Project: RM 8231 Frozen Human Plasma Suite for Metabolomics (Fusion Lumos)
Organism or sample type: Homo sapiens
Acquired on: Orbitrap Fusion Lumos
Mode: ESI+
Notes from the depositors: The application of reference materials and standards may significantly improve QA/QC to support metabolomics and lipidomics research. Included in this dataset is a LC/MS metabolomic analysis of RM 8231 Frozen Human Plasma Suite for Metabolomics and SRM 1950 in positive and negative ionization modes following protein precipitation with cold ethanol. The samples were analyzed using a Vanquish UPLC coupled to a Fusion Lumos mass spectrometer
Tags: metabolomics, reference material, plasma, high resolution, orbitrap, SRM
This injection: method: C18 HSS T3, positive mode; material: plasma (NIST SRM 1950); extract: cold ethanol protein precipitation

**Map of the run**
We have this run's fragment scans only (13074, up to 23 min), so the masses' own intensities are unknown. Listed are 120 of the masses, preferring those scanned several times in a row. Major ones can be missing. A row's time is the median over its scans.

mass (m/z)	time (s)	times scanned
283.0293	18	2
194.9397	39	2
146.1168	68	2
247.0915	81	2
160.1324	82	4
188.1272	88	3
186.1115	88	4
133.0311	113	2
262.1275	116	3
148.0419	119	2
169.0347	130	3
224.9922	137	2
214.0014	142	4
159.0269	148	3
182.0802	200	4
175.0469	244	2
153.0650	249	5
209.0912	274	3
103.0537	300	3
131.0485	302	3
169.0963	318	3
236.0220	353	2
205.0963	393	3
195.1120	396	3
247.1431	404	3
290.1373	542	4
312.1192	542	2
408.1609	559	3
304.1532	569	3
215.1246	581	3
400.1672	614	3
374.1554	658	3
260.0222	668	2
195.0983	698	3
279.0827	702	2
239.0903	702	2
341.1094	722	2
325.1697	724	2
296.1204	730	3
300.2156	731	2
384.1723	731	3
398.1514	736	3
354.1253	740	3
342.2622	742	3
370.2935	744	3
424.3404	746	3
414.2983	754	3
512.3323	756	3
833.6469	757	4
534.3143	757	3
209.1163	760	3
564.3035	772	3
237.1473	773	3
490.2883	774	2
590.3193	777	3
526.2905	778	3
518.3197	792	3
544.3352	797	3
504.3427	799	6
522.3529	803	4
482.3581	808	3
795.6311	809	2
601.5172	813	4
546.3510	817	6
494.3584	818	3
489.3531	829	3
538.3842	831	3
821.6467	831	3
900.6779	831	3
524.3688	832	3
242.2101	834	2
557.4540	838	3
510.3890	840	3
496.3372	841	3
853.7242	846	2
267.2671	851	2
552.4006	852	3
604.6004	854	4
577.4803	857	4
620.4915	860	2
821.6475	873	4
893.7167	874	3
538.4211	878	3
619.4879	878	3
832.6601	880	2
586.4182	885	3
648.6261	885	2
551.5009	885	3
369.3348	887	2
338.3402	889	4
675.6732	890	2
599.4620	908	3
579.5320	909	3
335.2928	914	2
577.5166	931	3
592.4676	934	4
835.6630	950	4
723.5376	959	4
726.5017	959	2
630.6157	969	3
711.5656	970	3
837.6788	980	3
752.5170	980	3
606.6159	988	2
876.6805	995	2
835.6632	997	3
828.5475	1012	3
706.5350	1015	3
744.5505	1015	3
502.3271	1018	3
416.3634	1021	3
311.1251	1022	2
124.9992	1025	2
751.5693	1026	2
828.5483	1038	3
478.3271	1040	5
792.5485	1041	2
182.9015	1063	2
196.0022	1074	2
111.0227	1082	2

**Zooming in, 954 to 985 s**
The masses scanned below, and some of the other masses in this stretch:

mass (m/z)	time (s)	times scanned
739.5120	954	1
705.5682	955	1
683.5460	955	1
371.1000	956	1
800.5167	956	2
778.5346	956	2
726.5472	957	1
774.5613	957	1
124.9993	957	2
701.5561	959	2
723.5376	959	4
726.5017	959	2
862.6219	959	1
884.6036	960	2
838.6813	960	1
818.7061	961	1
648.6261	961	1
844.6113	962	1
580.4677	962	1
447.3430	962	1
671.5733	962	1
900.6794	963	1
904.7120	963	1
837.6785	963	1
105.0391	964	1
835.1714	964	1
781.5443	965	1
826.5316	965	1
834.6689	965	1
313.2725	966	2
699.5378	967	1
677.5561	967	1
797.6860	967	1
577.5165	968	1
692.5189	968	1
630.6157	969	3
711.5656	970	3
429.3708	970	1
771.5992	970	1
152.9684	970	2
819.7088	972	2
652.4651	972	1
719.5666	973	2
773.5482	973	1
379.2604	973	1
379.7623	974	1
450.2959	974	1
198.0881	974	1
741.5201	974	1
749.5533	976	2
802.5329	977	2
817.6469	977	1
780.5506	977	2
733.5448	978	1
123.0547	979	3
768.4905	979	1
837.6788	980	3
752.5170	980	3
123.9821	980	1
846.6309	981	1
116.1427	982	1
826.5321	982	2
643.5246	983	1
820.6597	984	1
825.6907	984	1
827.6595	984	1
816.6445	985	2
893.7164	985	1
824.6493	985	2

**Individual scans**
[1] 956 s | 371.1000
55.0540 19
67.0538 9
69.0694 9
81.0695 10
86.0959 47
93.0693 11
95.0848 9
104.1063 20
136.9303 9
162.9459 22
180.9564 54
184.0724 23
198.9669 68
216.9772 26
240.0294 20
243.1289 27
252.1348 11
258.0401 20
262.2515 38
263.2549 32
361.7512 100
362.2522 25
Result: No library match. No formula scored well. Small ions: 104.1063 C5H14NO+, 95.0848 C7H11+, 93.0693 C7H9+, 86.0959 C5H12N+, 81.0695 C6H9+, 69.0694 C5H9+, 67.0538 C5H7+, 55.0540 C4H7+.

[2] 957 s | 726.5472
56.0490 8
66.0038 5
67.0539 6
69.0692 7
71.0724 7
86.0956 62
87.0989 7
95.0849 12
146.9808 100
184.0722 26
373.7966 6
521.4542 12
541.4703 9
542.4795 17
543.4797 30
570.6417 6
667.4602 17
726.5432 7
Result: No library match. No formula scored well. Small ions: 95.0849 C7H11+, 86.0956 C5H12N+, 69.0692 C5H9+, 67.0539 C5H7+, 56.0490 C3H6N+.

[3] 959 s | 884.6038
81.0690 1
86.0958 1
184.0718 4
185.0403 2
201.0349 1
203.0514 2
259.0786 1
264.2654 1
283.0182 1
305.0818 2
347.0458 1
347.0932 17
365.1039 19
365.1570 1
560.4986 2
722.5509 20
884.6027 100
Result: Lipid Hex2Cer 34:1;O2 (C46H87NO13, [M+Na]+); chains and positions are not fixed.
Annotated peaks: m/z 884.6027 precursor; m/z 365.1570 C19H25O7+; m/z 347.0932 C12H20NaO10+; m/z 305.0818 C10H18NaO9+; m/z 259.0786 C11H15O7+; m/z 203.0514 C6H12NaO6+; m/z 201.0349 C6H10NaO6+; m/z 185.0403 C6H10NaO5+; m/z 86.0958 C5H12N+; m/z 81.0690 C6H9+

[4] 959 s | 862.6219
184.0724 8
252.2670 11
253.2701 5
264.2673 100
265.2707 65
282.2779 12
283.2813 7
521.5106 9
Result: Appears at about the same time as scan 3, and the two masses fit one molecule, C46H87NO13, as [M+Na]+ there and [M+H]+ here. That would make the ion C46H88NO13+.
Annotated peaks: m/z 282.2779 C18H36NO+; m/z 264.2673 C18H34N+; m/z 252.2670 C17H34N+

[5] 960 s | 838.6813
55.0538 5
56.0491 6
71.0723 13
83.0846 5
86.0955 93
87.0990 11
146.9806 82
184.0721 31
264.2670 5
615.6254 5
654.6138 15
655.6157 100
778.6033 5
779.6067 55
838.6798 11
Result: Ion formula probably C47H95N2NaO6P+. The selected precursor is its M+1 isotope peak.

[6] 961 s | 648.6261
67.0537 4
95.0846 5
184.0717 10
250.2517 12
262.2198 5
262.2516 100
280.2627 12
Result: A weak lead: Cer 42:2;O2, C42H81NO3, [M+H]+.
Annotated peaks: m/z 262.2516 C18H32N+; m/z 250.2517 C17H32N+; m/z 95.0846 C7H11+; m/z 67.0537 C5H7+

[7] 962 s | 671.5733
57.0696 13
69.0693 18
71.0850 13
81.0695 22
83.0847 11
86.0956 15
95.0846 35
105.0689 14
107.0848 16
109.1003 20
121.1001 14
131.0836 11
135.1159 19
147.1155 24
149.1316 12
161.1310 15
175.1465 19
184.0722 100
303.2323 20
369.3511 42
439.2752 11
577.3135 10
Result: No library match. No formula scored well. Small ions: 161.1310 C12H17+, 149.1316 C11H17+, 147.1155 C11H15+, 135.1159 C10H15+, 121.1001 C9H13+, 109.1003 C8H13+, 107.0848 C8H11+, 105.0689 C8H9+, 95.0846 C7H11+, 86.0956 C5H12N+, 83.0847 C6H11+, 81.0695 C6H9+, 71.0850 C5H11+, 69.0693 C5H9+, 57.0696 C4H9+.

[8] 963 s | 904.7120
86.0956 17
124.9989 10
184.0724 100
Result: C54H99NO7P+; most likely C54H98NO7P as [M+H]+. No structure assigned.
Annotated peaks: m/z 184.0724 C5H15NO4P+; m/z 124.9989 C2H6O4P+; m/z 86.0956 C5H12N+

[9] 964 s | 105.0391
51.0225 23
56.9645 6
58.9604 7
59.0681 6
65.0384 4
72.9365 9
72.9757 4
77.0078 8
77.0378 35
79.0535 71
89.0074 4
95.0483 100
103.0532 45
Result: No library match. No formula scored well.

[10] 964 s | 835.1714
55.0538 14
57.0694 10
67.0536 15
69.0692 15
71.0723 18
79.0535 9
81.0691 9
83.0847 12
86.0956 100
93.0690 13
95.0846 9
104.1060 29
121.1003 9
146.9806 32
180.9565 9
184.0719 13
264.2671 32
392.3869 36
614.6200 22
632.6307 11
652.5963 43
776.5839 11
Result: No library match. No formula scored well. Small ions: 121.1003 C9H13+, 104.1060 C5H14NO+, 95.0846 C7H11+, 93.0690 C7H9+, 86.0956 C5H12N+, 83.0847 C6H11+, 81.0691 C6H9+, 79.0535 C6H7+, 69.0692 C5H9+, 67.0536 C5H7+, 57.0694 C4H9+, 55.0538 C4H7+.

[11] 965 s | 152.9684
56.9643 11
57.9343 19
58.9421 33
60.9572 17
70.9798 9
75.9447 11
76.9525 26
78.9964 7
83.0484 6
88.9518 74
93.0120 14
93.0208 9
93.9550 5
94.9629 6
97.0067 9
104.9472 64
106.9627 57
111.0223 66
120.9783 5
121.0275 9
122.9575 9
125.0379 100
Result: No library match. No formula scored well. Mass differences fit CH2O2 to 106.9627, CH2O2 + H2O to 88.9518.

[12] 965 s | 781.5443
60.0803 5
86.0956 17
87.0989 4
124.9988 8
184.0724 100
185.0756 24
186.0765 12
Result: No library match. No formula scored well. Small ions: 86.0956 C5H12N+, 60.0803 C3H10N+.

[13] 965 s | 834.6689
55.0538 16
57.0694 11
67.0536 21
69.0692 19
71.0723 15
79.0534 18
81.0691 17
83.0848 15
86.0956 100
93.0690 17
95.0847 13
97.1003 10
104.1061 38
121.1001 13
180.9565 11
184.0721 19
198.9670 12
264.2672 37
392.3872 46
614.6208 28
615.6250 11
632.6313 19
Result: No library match. No formula scored well. Small ions: 121.1001 C9H13+, 104.1061 C5H14NO+, 97.1003 C7H13+, 95.0847 C7H11+, 93.0690 C7H9+, 86.0956 C5H12N+, 83.0848 C6H11+, 81.0691 C6H9+, 79.0534 C6H7+, 69.0692 C5H9+, 67.0536 C5H7+, 57.0694 C4H9+, 55.0538 C4H7+.

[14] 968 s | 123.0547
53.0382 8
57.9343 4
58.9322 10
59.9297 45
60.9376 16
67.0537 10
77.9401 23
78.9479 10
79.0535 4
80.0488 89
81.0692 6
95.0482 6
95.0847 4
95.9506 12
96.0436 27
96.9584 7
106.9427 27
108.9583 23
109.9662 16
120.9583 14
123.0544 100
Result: Ion formula probably C6H7N2O+. The call may need more than this one scan.

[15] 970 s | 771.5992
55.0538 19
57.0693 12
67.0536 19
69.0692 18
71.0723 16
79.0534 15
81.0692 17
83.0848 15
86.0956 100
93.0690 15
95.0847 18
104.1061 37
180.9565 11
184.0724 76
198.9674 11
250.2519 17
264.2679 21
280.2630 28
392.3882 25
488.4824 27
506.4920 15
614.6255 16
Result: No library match. No formula scored well. Small ions: 104.1061 C5H14NO+, 95.0847 C7H11+, 93.0690 C7H9+, 86.0956 C5H12N+, 83.0848 C6H11+, 81.0692 C6H9+, 79.0534 C6H7+, 69.0692 C5H9+, 67.0536 C5H7+, 57.0693 C4H9+, 55.0538 C4H7+.

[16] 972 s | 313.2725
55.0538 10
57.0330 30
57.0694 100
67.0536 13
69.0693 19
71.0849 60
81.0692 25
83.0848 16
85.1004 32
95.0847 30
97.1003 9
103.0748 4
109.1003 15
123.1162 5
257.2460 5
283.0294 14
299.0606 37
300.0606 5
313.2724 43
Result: A weak lead: MG 16:0, C19H38O4, [M+H-H2O]+.
Annotated peaks: m/z 313.2724 precursor; m/z 257.2460 C16H33O2+ loss of C3H4O; m/z 123.1162 C9H15+ loss of C10H22O3; m/z 109.1003 C8H13+; m/z 103.0748 C5H11O2+; m/z 97.1003 C7H13+; m/z 95.0847 C7H11+; m/z 85.1004 C6H13+; m/z 83.0848 C6H11+; m/z 81.0692 C6H9+; m/z 71.0849 C5H11+; m/z 69.0693 C5H9+; m/z 67.0536 C5H7+; m/z 57.0694 C4H9+; m/z 57.0330 C3H5O+; m/z 55.0538 C4H7+

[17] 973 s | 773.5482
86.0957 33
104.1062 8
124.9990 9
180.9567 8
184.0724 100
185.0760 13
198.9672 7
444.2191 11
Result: Likely the lipid PC 34:3;O (C42H78NO9P, [M+H]+). The selected precursor is its M+1 isotope peak.

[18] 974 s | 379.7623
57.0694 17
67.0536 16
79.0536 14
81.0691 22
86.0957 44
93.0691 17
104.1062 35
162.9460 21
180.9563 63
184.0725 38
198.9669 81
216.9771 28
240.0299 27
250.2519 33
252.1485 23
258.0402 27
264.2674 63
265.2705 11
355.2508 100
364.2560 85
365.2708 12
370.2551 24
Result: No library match. No formula scored well. Small ions: 104.1062 C5H14NO+, 93.0691 C7H9+, 86.0957 C5H12N+, 81.0691 C6H9+, 79.0536 C6H7+, 67.0536 C5H7+, 57.0694 C4H9+.

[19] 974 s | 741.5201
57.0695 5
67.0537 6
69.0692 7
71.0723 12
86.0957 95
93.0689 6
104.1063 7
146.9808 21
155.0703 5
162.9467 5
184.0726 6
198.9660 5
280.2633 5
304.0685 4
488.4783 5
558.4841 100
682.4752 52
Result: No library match. No formula scored well. Small ions: 104.1063 C5H14NO+, 93.0689 C7H9+, 86.0957 C5H12N+, 69.0692 C5H9+, 67.0537 C5H7+, 57.0695 C4H9+.

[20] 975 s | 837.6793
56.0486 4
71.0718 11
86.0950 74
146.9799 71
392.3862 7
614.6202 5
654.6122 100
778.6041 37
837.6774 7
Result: Likely the lipid SM 42:1;O2 (C47H95N2O6P, [M+Na]+).
Annotated peaks: m/z 837.6774 precursor; m/z 778.6041 C44H86NNaO6P+ loss of C3H9N; m/z 614.6202 C42H80NO+; m/z 392.3862 C26H50NO+; m/z 86.0950 C5H12N+; m/z 56.0486 C3H6N+

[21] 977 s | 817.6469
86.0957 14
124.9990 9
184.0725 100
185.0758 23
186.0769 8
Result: Lipid PC 38:1 (C46H90NO8P, [M+H]+); chains and positions are not fixed. The selected precursor is its M+1 isotope peak.

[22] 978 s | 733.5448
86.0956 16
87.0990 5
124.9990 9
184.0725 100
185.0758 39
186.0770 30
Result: Ion formula probably C39H78N2O8P+. This ion alone may not settle the call.
Annotated peaks: m/z 184.0725 C5H15NO4P+; m/z 124.9990 C2H6O4P+; m/z 86.0956 C5H12N+

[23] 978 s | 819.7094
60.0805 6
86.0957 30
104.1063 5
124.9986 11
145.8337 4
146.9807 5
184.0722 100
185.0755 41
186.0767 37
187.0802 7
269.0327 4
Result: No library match. No formula scored well. Small ions: 86.0957 C5H12N+, 60.0805 C3H10N+.

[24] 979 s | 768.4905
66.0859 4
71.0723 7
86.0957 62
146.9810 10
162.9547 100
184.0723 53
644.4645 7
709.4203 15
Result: C40H76KNO8P+; most likely C40H76NO8P as [M+K]+. No structure assigned. This ion alone may not settle the call.
Annotated peaks: m/z 162.9547 C2H5KO4P+; m/z 86.0957 C5H12N+

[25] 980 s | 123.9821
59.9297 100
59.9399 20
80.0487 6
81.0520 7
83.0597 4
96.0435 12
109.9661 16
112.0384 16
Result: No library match. No formula scored well.

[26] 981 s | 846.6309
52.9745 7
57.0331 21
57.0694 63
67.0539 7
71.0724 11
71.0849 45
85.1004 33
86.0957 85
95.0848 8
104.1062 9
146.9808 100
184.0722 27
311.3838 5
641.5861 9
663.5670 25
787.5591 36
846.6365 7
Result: C48H90NNaO7P+; most likely C48H90NO7P as [M+Na]+. No structure assigned. Likely class: Glycerophospholipids.
Annotated peaks: m/z 846.6365 precursor; m/z 663.5670 C45H75O3+; m/z 146.9808 C2H5NaO4P+; m/z 104.1062 C5H14NO+; m/z 95.0848 C7H11+; m/z 86.0957 C5H12N+; m/z 85.1004 C6H13+; m/z 71.0849 C5H11+; m/z 67.0539 C5H7+; m/z 57.0694 C4H9+; m/z 57.0331 C3H5O+

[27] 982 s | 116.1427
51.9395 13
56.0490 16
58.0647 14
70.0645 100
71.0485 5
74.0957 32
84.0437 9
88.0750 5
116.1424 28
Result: Ion formula probably C7H18N+. Much of the strong signal is not assigned to this ion.

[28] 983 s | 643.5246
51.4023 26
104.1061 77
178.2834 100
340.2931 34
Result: The ion is C39H72NaO5+. This ion alone may not settle the call. Much of the strong signal is not assigned to this ion.

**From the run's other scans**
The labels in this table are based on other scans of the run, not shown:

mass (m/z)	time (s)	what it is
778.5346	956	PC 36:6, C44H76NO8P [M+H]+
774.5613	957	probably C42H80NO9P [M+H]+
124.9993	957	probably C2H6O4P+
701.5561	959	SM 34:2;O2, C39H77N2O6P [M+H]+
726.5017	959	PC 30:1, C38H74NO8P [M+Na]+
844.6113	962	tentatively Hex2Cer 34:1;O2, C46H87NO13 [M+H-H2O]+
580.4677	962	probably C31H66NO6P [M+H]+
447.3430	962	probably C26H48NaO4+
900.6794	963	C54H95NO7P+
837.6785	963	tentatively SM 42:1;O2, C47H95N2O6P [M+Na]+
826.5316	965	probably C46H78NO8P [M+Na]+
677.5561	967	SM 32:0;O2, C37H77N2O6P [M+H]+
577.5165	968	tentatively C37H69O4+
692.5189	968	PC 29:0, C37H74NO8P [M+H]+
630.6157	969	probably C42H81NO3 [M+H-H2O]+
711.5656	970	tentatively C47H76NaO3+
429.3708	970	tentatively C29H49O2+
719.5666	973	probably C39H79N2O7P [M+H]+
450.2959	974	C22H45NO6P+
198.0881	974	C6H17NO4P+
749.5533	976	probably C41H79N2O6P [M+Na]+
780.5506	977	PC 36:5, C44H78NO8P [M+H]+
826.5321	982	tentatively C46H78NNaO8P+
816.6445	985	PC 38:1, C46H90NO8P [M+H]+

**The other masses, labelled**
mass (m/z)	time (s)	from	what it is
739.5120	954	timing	probably [M+K]+ of the molecule that gives 701.5561 (SM 34:2;O2)
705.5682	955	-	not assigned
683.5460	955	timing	probably [M+H-H2O]+ of the molecule that gives 701.5561 (SM 34:2;O2)
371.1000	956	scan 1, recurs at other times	not assigned (perhaps background, or a peak's tail)
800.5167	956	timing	probably [M+Na]+ of the molecule that gives 778.5346 (PC 36:6)
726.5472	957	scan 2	not assigned
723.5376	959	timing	probably [M+Na]+ of the molecule that gives 701.5561 (SM 34:2;O2)
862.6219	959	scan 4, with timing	probably [M+H]+ of the molecule that gives 884.6036 (Hex2Cer 34:1;O2)
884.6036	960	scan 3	Hex2Cer 34:1;O2, C46H87NO13 [M+Na]+
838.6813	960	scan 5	perhaps an isotope peak of C47H95N2NaO6P+
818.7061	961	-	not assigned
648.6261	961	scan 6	tentatively Cer 42:2;O2, C42H81NO3 [M+H]+
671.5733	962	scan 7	not assigned
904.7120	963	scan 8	probably C54H98NO7P [M+H]+
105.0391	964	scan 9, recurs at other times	not assigned (perhaps background, or a peak's tail)
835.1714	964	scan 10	not assigned
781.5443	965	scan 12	not assigned
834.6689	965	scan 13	not assigned
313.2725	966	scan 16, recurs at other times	tentatively MG 16:0, C19H38O4 [M+H-H2O]+ (perhaps background, or a peak's tail)
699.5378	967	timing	probably [M+Na]+ of the molecule that gives 677.5561 (SM 32:0;O2)
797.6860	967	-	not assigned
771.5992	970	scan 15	not assigned
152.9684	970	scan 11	not assigned
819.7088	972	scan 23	not assigned
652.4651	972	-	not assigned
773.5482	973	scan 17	perhaps an isotope peak of C42H79NO9P+
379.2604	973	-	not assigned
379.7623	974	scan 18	not assigned
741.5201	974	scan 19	not assigned
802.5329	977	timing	probably [M+Na]+ of the molecule that gives 780.5506 (PC 36:5)
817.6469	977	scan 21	perhaps an isotope peak of C46H91NO8P+
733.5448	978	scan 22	tentatively C39H78N2O8P+
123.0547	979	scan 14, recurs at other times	tentatively C6H7N2O+ (perhaps background, or a peak's tail)
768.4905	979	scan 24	probably C40H76NO8P [M+K]+
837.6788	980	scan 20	likely SM 42:1;O2, C47H95N2O6P [M+Na]+
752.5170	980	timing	probably [M+Na]+ of the molecule that gives 768.4905 (C40H76NO8P)
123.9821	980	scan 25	not assigned
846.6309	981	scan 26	probably C48H90NO7P [M+Na]+
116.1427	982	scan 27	tentatively C7H18N+ (the spectrum may be mixed)
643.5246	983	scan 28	probably C39H72NaO5+ (the spectrum may be mixed)
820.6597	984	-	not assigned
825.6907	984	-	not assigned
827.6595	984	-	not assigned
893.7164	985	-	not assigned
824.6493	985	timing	probably [M+H]+ of the molecule that gives 846.6309 (C48H90NO7P)

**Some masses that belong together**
- At 956 s, 2 masses probably come from one molecule, PC 36:6 (C44H76NO8P): 778.5346 [M+H]+ and 800.5167 [M+Na]+.
- At 959 s, 4 masses probably come from one molecule, SM 34:2;O2 (C39H77N2O6P): 701.5561 [M+H]+, 723.5376 [M+Na]+, 739.5120 [M+K]+ and 683.5460 [M+H-H2O]+.
- At 960 s, 2 masses probably come from one molecule, Hex2Cer 34:1;O2 (C46H87NO13): 884.6036 [M+Na]+ and 862.6219 [M+H]+.
- At 967 s, 2 masses probably come from one molecule, SM 32:0;O2 (C37H77N2O6P): 677.5561 [M+H]+ and 699.5378 [M+Na]+.
- At 977 s, 2 masses probably come from one molecule, PC 36:5 (C44H78NO8P): 780.5506 [M+H]+ and 802.5329 [M+Na]+.
- At 979 s, 2 masses probably come from one molecule, C40H76NO8P: 768.4905 [M+K]+ and 752.5170 [M+Na]+.
- At 981 s, 2 masses probably come from one molecule, C48H90NO7P: 846.6309 [M+Na]+ and 824.6493 [M+H]+.